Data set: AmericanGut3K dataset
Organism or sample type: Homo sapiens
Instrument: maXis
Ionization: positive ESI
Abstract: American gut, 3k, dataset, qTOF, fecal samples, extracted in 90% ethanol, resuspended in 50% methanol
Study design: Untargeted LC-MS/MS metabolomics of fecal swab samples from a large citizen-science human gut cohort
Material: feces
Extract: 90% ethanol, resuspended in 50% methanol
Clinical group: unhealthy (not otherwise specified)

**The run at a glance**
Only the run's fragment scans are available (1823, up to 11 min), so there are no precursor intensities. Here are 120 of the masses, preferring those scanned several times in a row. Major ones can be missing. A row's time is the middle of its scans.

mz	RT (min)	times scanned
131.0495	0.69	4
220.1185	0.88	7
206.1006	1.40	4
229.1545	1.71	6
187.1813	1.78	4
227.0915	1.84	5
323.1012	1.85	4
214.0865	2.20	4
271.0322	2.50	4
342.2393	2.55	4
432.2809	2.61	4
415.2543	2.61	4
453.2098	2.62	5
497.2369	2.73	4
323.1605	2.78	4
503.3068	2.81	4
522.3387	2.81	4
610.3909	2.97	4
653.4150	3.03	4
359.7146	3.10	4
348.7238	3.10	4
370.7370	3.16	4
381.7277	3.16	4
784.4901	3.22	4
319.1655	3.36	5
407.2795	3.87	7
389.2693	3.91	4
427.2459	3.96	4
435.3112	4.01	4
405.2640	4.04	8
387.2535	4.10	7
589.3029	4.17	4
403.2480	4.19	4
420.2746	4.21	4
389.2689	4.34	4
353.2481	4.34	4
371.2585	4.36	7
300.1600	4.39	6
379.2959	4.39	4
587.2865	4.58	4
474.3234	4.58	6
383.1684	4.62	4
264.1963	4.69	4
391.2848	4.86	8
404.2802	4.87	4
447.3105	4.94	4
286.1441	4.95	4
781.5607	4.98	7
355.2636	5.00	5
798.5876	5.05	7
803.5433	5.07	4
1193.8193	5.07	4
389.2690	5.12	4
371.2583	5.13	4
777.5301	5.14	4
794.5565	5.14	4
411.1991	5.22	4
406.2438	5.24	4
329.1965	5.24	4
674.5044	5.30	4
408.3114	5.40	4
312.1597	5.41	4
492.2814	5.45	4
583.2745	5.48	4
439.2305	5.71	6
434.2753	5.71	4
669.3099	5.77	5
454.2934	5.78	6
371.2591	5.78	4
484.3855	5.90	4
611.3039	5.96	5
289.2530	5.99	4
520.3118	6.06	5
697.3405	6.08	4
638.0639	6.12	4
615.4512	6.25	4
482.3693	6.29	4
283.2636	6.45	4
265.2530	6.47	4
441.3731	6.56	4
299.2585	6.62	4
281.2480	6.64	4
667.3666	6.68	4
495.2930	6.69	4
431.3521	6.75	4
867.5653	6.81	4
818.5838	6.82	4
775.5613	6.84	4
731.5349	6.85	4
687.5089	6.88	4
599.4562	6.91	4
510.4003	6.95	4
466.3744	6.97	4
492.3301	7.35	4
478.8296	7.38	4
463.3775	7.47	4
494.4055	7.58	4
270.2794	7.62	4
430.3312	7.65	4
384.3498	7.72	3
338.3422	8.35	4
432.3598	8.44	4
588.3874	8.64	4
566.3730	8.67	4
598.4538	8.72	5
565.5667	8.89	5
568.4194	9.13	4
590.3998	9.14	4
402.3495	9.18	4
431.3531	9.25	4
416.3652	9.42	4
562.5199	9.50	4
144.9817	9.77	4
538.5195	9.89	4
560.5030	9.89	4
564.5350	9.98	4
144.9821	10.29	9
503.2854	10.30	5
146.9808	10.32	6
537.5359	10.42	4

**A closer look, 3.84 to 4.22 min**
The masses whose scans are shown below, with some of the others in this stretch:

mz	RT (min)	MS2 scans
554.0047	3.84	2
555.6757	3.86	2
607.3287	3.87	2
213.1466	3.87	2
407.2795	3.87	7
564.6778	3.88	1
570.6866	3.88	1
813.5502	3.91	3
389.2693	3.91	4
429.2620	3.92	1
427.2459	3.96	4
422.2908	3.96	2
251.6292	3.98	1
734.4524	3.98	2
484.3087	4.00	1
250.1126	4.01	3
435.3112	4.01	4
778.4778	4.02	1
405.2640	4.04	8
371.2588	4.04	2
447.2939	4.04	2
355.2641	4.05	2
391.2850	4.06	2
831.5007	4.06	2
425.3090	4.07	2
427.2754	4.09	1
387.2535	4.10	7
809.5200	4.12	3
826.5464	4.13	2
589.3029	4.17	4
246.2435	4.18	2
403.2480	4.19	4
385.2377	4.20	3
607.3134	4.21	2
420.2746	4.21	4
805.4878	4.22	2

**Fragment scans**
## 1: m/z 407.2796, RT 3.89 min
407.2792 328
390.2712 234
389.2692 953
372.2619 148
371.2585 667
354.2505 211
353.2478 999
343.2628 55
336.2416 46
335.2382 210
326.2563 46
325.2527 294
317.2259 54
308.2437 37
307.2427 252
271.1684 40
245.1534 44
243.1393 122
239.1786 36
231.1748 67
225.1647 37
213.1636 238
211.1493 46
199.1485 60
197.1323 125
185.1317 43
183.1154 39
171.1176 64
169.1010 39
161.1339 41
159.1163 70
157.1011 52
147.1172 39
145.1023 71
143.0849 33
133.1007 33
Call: [M+H]+ of C24H38O5. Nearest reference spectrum 3-alpha-7-beta-12-keto, O=C1CC2C(C(O)CC3CC(O)CCC32C)C2CCC(C(C)CCC(=O)O)C12C; the fit is partial, so an isomer is as likely. (Steroids and steroid derivatives).
Peaks: 133.1007: C10H13+ | 145.1023: C11H13+ | 147.1172: C11H15+ | 157.1011: C12H13+ | 161.1339: C12H17+ | 171.1176: C13H15+ | 197.1323: C15H17+ | 199.1485: C15H19+ | 211.1493: C16H19+ | 213.1636: C16H21+ | 231.1748: C16H23O+ | 245.1534: C16H21O2+ | 307.2427: C23H31+ | 325.2527: C23H33O+ | 335.2382: C24H31O+ | 353.2478: C24H33O2+ (3 H2O lost) | 371.2585: C24H35O3+ (2 H2O lost) | 389.2692: C24H37O4+ (H2O lost) | 407.2792: C24H39O5+ precursor

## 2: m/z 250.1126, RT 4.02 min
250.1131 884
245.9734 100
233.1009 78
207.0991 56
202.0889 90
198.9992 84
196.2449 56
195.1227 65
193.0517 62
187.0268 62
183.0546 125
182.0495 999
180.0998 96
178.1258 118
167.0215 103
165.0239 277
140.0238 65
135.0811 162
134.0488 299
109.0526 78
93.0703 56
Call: Ion C11H16N5S+, likely [M+H]+ of C11H15N5S; structure open. A better scan would help confirm this. Confidence 0.71.
Peaks: 93.0703: C7H9+ | 165.0239: C6H5N4S+ (C5H11N lost) | 182.0495: C6H8N5S+ (C5H8 lost) | 250.1131: C11H16N5S+ precursor
Ranked candidates for C11H15N5S [M+H]+: N-(3-methylbut-2-enyl)-2-methylsulfanyl-7H-purin-6-amine, CSc1nc(NCC=C(C)C)c2[nH]cnc2n1, p=0.17 | none of these, p=0.83

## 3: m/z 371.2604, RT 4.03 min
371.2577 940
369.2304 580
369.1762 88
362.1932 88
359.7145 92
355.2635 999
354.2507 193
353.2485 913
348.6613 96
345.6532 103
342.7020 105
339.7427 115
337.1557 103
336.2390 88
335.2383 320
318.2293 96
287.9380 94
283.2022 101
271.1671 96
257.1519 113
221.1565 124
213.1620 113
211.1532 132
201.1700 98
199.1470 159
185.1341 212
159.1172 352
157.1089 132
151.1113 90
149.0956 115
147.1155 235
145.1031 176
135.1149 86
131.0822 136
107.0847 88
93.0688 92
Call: Fragments with one fitting formula: 159.1172 C12H15+, 157.1089 C6H13N4O+, 131.0822 C5H11N2O2+.

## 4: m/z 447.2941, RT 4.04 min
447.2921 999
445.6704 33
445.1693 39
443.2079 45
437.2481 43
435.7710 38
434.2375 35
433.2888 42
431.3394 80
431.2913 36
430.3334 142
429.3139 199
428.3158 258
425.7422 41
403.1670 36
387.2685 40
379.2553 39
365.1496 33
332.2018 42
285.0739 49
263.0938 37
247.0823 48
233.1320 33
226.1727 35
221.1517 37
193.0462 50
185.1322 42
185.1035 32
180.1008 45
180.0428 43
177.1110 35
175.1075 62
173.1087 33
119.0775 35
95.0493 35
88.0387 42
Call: Ion formula probably C21H44NaO8+. This ion alone may not settle the call.

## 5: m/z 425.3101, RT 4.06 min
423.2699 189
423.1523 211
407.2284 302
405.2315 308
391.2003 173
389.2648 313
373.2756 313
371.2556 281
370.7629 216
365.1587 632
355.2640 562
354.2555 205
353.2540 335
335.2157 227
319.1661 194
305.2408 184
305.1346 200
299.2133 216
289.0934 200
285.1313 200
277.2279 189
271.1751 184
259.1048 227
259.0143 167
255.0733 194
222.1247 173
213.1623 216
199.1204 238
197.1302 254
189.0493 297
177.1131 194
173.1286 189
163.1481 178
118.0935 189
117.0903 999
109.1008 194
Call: Ion formula probably C21H45O8+. A better scan would help confirm this. Some main peaks are unassigned, so the spectrum may be mixed.

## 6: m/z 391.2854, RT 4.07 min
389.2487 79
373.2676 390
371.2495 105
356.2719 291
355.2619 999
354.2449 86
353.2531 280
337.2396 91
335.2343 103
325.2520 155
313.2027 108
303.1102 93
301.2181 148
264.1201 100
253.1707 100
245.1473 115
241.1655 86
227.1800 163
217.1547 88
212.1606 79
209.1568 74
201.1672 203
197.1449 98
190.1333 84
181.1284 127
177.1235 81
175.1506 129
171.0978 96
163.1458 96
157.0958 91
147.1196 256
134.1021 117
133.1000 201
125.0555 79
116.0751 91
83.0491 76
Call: Composition C24H39O4+; not identified further. A better scan would help confirm this.

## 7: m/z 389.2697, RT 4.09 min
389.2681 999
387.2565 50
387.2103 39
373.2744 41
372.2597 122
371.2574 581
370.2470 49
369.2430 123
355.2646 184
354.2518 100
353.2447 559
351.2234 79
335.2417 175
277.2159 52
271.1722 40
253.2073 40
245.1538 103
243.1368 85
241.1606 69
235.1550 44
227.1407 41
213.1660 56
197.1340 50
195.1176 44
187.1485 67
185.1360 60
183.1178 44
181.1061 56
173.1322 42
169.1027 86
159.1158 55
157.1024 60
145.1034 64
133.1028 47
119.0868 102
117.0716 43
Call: Comes out with scan 1, and the two masses fit one molecule, C24H38O5, as [M+H]+ there and [M+H-H2O]+ here. The ion is then C24H37O4+.

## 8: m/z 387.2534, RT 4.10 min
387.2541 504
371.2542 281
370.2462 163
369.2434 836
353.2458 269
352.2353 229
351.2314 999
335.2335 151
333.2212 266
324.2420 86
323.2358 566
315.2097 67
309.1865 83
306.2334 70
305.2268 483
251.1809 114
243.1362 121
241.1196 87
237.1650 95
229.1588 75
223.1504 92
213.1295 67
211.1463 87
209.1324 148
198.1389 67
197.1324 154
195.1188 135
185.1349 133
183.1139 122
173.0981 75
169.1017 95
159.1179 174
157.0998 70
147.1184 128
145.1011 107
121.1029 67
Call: Composition C24H35O4+; not identified further.

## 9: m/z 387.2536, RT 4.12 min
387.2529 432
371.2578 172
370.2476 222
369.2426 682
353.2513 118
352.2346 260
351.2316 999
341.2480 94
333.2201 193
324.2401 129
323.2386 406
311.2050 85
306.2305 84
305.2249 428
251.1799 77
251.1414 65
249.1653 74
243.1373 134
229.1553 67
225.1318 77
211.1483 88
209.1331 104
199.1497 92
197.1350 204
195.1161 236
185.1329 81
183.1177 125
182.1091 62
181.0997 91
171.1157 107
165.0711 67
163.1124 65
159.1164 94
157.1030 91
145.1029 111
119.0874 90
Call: Composition C24H35O4+; not identified further. A better scan would help confirm this. Confidence 0.98.
Peaks: 159.1164: C12H15+ | 163.1124: C11H15O+ | 165.0711: C13H9+ | 183.1177: C14H15+ | 185.1329: C14H17+ | 199.1497: C15H19+ | 209.1331: C16H17+ | 211.1483: C16H19+ | 251.1799: C19H23+ | 323.2386: C23H31O+ (CH2O2 + H2O lost) | 341.2480: C23H33O2+ (CH2O2 lost) | 351.2316: C24H31O2+ (2 H2O lost) | 369.2426: C24H33O3+ (H2O lost) | 387.2529: C24H35O4+ precursor
Ranked candidates: 3a-7,12-diketo-cholanic-acid, CC(CCC(=O)O)C1CCC2C3C(=O)CC4CC(O)CCC4(C)C3CC(=O)C12C as [M+H-H2O]+, p=0.17 | 3alpha-Hydroxy-12-oxo-5beta-chola-7,9(11)-dien-24-oic Acid, CC(CCC(=O)O)C1CCC2C3=CCC4CC(O)CCC4(C)C3=CC(=O)C21C as [M+H]+, p=0.16 | none of these, p=0.67

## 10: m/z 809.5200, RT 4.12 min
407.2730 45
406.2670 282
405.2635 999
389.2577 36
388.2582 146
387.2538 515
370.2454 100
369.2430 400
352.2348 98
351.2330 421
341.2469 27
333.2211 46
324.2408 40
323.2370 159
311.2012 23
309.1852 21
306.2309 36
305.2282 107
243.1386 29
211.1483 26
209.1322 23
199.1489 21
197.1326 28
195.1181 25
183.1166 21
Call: Composition C48H73O10+; not identified further. Confidence 1.00. Class: Steroids and steroid derivatives.
Peaks: 305.2282: C23H29+ | 323.2370: C23H31O+ | 351.2330: C24H31O2+ | 369.2430: C24H33O3+ | 387.2538: C24H35O4+ | 405.2635: C24H37O5+

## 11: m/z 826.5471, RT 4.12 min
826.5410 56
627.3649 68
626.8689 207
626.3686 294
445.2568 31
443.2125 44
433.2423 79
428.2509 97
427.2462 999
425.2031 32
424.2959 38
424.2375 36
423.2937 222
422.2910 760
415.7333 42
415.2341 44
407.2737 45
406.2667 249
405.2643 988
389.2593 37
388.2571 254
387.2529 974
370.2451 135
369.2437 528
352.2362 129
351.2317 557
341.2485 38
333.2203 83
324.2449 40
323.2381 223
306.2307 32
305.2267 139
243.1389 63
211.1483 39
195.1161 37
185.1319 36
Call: Composition C48H76NO10+; not identified further. This ion alone may not settle the call. Confidence 0.92.
Peaks: 243.1389: C16H19O2+ | 305.2267: C23H29+ | 323.2381: C23H31O+ | 351.2317: C24H31O2+ | 369.2437: C24H33O3+ | 387.2529: C24H35O4+ | 405.2643: C24H37O5+ | 407.2737: C31H35+ | 415.2341: C21H35O8+ | 422.2910: C24H40NO5+ | 626.3686: C36H52NO8+ | 826.5410: C48H76NO10+ precursor

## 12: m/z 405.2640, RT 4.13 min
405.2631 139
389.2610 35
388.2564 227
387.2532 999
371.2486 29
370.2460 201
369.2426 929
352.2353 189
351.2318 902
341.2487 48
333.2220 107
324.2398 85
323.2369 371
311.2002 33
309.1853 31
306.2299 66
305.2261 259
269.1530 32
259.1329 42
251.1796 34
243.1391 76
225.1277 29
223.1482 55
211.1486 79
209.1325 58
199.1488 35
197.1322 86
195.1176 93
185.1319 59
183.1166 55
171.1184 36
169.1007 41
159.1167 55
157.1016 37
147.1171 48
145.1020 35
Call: 3a-7,12-diketo-cholanic-acid, C24H36O5, [M+H]+, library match (level 2). SMILES CC(CCC(=O)O)C1CCC2C3C(=O)CC4CC(O)CCC4(C)C3CC(=O)C12C. Class: Lipids and lipid-like molecules / Steroids and steroid derivatives.
Peaks: 195.1176: C15H15+ | 197.1322: C15H17+ | 199.1488: C15H19+ | 211.1486: C16H19+ | 243.1391: C16H19O2+ | 259.1329: C16H19O3+ | 309.1853: C21H25O2+ | 323.2369: C23H31O+ | 333.2220: C24H29O+ | 341.2487: C23H33O2+ (CH2O2 + H2O lost) | 351.2318: C24H31O2+ (3 H2O lost) | 369.2426: C24H33O3+ (2 H2O lost) | 387.2532: C24H35O4+ (H2O lost) | 405.2631: C24H37O5+ precursor

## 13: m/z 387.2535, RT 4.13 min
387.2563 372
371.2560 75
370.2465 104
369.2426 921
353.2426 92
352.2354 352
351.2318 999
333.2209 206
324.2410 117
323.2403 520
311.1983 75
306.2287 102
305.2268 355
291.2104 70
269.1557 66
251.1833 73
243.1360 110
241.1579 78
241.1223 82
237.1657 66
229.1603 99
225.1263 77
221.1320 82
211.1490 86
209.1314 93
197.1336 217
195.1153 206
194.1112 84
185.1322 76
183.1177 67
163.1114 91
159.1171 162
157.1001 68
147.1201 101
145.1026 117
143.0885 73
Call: Appears at about the same time as scan 12, and together they fit one molecule, C24H36O5, as [M+H]+ there and [M+H-H2O]+ here. So this ion is probably C24H35O4+.
Peaks: 145.1026: C11H13+ | 159.1171: C12H15+ | 163.1114: C11H15O+ | 183.1177: C14H15+ | 185.1322: C14H17+ | 197.1336: C15H17+ | 211.1490: C16H19+ | 229.1603: C16H21O+ | 241.1223: C16H17O2+ | 305.2268: C23H29+ | 351.2318: C24H31O2+ (2 H2O lost) | 369.2426: C24H33O3+ (H2O lost) | 387.2563: C24H35O4+ precursor

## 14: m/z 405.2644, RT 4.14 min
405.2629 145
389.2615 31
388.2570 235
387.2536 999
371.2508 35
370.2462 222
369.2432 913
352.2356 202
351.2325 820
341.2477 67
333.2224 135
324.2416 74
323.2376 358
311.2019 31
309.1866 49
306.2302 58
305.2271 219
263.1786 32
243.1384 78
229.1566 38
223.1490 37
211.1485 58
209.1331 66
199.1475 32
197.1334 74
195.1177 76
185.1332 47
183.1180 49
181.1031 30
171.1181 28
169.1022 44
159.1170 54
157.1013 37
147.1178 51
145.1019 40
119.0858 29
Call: Neutral formula C24H36O5 ([M+H]+); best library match 3a-7,12-diketo-cholanic-acid, SMILES CC(CCC(=O)O)C1CCC2C3C(=O)CC4CC(O)CCC4(C)C3CC(=O)C12C. Belongs to Lipids and lipid-like molecules > Steroids and steroid derivatives.
Peaks: 185.1332: C14H17+ | 195.1177: C15H15+ | 197.1334: C15H17+ | 211.1485: C16H19+ | 243.1384: C16H19O2+ | 305.2271: C23H29+ | 309.1866: C21H25O2+ | 323.2376: C23H31O+ | 333.2224: C24H29O+ | 341.2477: C23H33O2+ (CH2O2 + H2O lost) | 351.2325: C24H31O2+ (3 H2O lost) | 369.2432: C24H33O3+ (2 H2O lost) | 387.2536: C24H35O4+ (H2O lost) | 405.2629: C24H37O5+ precursor

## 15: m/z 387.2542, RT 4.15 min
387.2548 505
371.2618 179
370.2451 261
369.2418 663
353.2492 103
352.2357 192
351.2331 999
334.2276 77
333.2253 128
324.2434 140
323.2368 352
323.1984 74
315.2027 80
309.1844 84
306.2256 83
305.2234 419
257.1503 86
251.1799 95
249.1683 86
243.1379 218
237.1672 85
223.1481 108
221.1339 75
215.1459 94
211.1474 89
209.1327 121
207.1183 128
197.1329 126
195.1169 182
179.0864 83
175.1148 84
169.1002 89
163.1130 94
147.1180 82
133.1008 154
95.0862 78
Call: Elutes with scan 12, and the two masses fit one molecule, C24H36O5, as [M+H]+ there and [M+H-H2O]+ here. So this ion is probably C24H35O4+.
Peaks: 95.0862: C7H11+ | 133.1008: C10H13+ | 147.1180: C11H15+ | 163.1130: C11H15O+ | 179.0864: C14H11+ | 195.1169: C15H15+ | 197.1329: C15H17+ | 207.1183: C16H15+ | 209.1327: C16H17+ | 223.1481: C17H19+ | 243.1379: C16H19O2+ | 251.1799: C19H23+ | 323.2368: C23H31O+ (CH2O2 + H2O lost) | 351.2331: C24H31O2+ (2 H2O lost) | 387.2548: C24H35O4+ precursor
Ranked candidates: 3a-7,12-diketo-cholanic-acid, CC(CCC(=O)O)C1CCC2C3C(=O)CC4CC(O)CCC4(C)C3CC(=O)C12C as [M+H-H2O]+, p=0.14 | 3alpha-Hydroxy-12-oxo-5beta-chola-7,9(11)-dien-24-oic Acid, CC(CCC(=O)O)C1CCC2C3=CCC4CC(O)CCC4(C)C3=CC(=O)C21C as [M+H]+, p=0.10 | none of these, p=0.76

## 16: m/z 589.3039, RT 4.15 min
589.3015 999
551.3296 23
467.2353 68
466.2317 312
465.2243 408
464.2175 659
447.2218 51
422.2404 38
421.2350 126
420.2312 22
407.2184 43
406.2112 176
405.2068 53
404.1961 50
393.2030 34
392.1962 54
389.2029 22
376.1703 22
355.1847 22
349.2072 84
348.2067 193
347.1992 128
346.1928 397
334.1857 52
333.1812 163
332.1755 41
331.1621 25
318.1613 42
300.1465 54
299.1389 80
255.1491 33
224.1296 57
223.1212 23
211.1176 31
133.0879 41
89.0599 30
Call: Ion C33H41N4O6+, likely [M+H]+ of C33H40N4O6; structure open.

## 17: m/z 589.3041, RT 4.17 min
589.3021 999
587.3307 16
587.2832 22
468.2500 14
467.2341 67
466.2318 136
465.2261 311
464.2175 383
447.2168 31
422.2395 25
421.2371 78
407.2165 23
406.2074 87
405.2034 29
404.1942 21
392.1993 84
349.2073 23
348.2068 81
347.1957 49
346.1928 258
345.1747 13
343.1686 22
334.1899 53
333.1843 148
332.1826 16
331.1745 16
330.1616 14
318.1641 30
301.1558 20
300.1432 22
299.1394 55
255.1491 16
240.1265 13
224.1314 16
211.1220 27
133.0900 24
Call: Ion C33H41N4O6+, likely [M+H]+ of C33H40N4O6; structure open. Confidence 0.82. Class: Tetrapyrroles and derivatives.
Peaks: 255.1491: C16H19N2O+ | 299.1394: C17H19N2O3+ | 301.1558: C17H21N2O3+ | 332.1826: C14H26N3O6+ | 333.1843: C21H23N3O+• | 346.1928: C22H24N3O+ | 348.2068: C22H26N3O+ | 405.2034: C21H29N2O6+ | 465.2261: C26H31N3O5+• | 589.3021: C33H41N4O6+ precursor
Ranked candidates for C33H40N4O6 [M+H]+: CC=C1C(=CC2=NC(=Cc3[nH]c(CC4NC(=O)C(CC)=C4C)c(C)c3CCC(=O)O)C(CCC(=O)O)=C2C)NC(=O)C1C (in silico), p=0.10 | none of these, p=0.90

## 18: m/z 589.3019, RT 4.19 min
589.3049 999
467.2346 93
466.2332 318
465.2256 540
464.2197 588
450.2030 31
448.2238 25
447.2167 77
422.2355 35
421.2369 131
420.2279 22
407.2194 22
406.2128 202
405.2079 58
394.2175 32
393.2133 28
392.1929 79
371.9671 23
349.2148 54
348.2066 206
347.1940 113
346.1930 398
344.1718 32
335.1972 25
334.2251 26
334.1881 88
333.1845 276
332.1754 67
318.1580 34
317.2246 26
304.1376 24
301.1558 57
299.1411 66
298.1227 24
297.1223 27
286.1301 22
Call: Ion C33H41N4O6+, likely [M+H]+ of C33H40N4O6; structure open. Confidence 0.84. Class: Tetrapyrroles and derivatives.
Peaks: 298.1227: C21H16NO+ | 301.1558: C17H21N2O3+ | 333.1845: C21H23N3O+• | 335.1972: C18H27N2O4+ | 346.1930: C22H24N3O+ | 348.2066: C19H28N2O4+• | 393.2133: C19H29N4O5+ | 394.2175: C28H28NO+ | 405.2079: C26H29O4+ | 406.2128: C24H28N3O3+ | 421.2369: C25H31N3O3+• | 422.2355: C26H32NO4+ | 448.2238: C26H30N3O4+ | 450.2030: C25H28N3O5+ | 464.2197: C26H30N3O5+ | 465.2256: C26H31N3O5+•
Ranked candidates for C33H40N4O6 [M+H]+: CC=C1C(=CC2=NC(=Cc3[nH]c(CC4NC(=O)C(CC)=C4C)c(C)c3CCC(=O)O)C(CCC(=O)O)=C2C)NC(=O)C1C (in silico), p=0.13 | none of these, p=0.87

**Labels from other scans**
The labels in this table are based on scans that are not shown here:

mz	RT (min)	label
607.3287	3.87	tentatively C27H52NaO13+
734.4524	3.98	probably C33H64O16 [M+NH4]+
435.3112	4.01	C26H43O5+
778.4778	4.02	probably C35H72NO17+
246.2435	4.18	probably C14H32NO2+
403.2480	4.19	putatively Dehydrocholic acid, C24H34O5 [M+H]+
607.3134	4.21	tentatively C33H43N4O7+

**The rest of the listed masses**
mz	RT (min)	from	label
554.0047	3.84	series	likely a PEG-type polymer or detergent, one of a series 44.026 Da apart in neutral mass
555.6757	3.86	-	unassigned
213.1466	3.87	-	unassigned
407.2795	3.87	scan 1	tentatively 3-alpha-7-beta-12-keto or an isomer, C24H38O5 [M+H]+
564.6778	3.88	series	likely a PEG-type polymer or detergent, one of a series 44.026 Da apart in neutral mass
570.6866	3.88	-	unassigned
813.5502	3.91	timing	probably [2M+H]+ of the molecule that gives 407.2795 (tentatively 3-alpha-7-beta-12-keto or an isomer)
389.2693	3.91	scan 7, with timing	probably [M+H-H2O]+ of the molecule that gives 407.2795 (tentatively 3-alpha-7-beta-12-keto or an isomer)
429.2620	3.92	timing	probably [M+Na]+ of the molecule that gives 407.2795 (tentatively 3-alpha-7-beta-12-keto or an isomer)
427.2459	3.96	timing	probably [M+Na]+ of the molecule that gives 405.2640 (putatively 3a-7,12-diketo-cholanic-acid)
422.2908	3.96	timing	probably [M+NH4]+ of the molecule that gives 405.2640 (putatively 3a-7,12-diketo-cholanic-acid)
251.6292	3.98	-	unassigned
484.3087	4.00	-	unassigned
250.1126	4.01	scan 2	probably C11H15N5S [M+H]+
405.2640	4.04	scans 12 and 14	putatively 3a-7,12-diketo-cholanic-acid, C24H36O5 [M+H]+
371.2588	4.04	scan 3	unassigned
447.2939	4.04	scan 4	tentatively C21H44NaO8+
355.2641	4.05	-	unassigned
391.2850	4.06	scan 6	probably C24H39O4+
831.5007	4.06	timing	probably [2M+Na]+ of the molecule that gives 405.2640 (putatively 3a-7,12-diketo-cholanic-acid)
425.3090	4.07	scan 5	tentatively C21H45O8+ (the spectrum may be mixed)
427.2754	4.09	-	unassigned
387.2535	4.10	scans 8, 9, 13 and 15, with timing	probably [M+H-H2O]+ of the molecule that gives 405.2640 (putatively 3a-7,12-diketo-cholanic-acid)
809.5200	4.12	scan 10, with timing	probably [2M+H]+ of the molecule that gives 405.2640 (putatively 3a-7,12-diketo-cholanic-acid)
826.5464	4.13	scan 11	probably C48H76NO10+
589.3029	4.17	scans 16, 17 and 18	probably C33H40N4O6 [M+H]+
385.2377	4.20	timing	probably [M+H-H2O]+ of the molecule that gives 403.2480 (putatively Dehydrocholic acid)
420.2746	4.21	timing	probably [M+NH4]+ of the molecule that gives 403.2480 (putatively Dehydrocholic acid)
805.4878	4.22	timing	probably [2M+H]+ of the molecule that gives 403.2480 (putatively Dehydrocholic acid)

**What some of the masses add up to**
- At 3.87 min, 4 masses probably come from one molecule, tentatively 3-alpha-7-beta-12-keto or an isomer (C24H38O5): 407.2795 [M+H]+, 429.2620 [M+Na]+, 389.2693 [M+H-H2O]+ and 813.5502 [2M+H]+.
- At 4.04 min, 6 masses probably come from one molecule, putatively 3a-7,12-diketo-cholanic-acid (C24H36O5): 405.2640 [M+H]+, 427.2459 [M+Na]+, 422.2908 [M+NH4]+, 387.2535 [M+H-H2O]+, 809.5200 [2M+H]+ and 831.5007 [2M+Na]+.
- At 4.19 min, 4 masses probably come from one molecule, putatively Dehydrocholic acid (C24H34O5): 403.2480 [M+H]+, 420.2746 [M+NH4]+, 385.2377 [M+H-H2O]+ and 805.4878 [2M+H]+.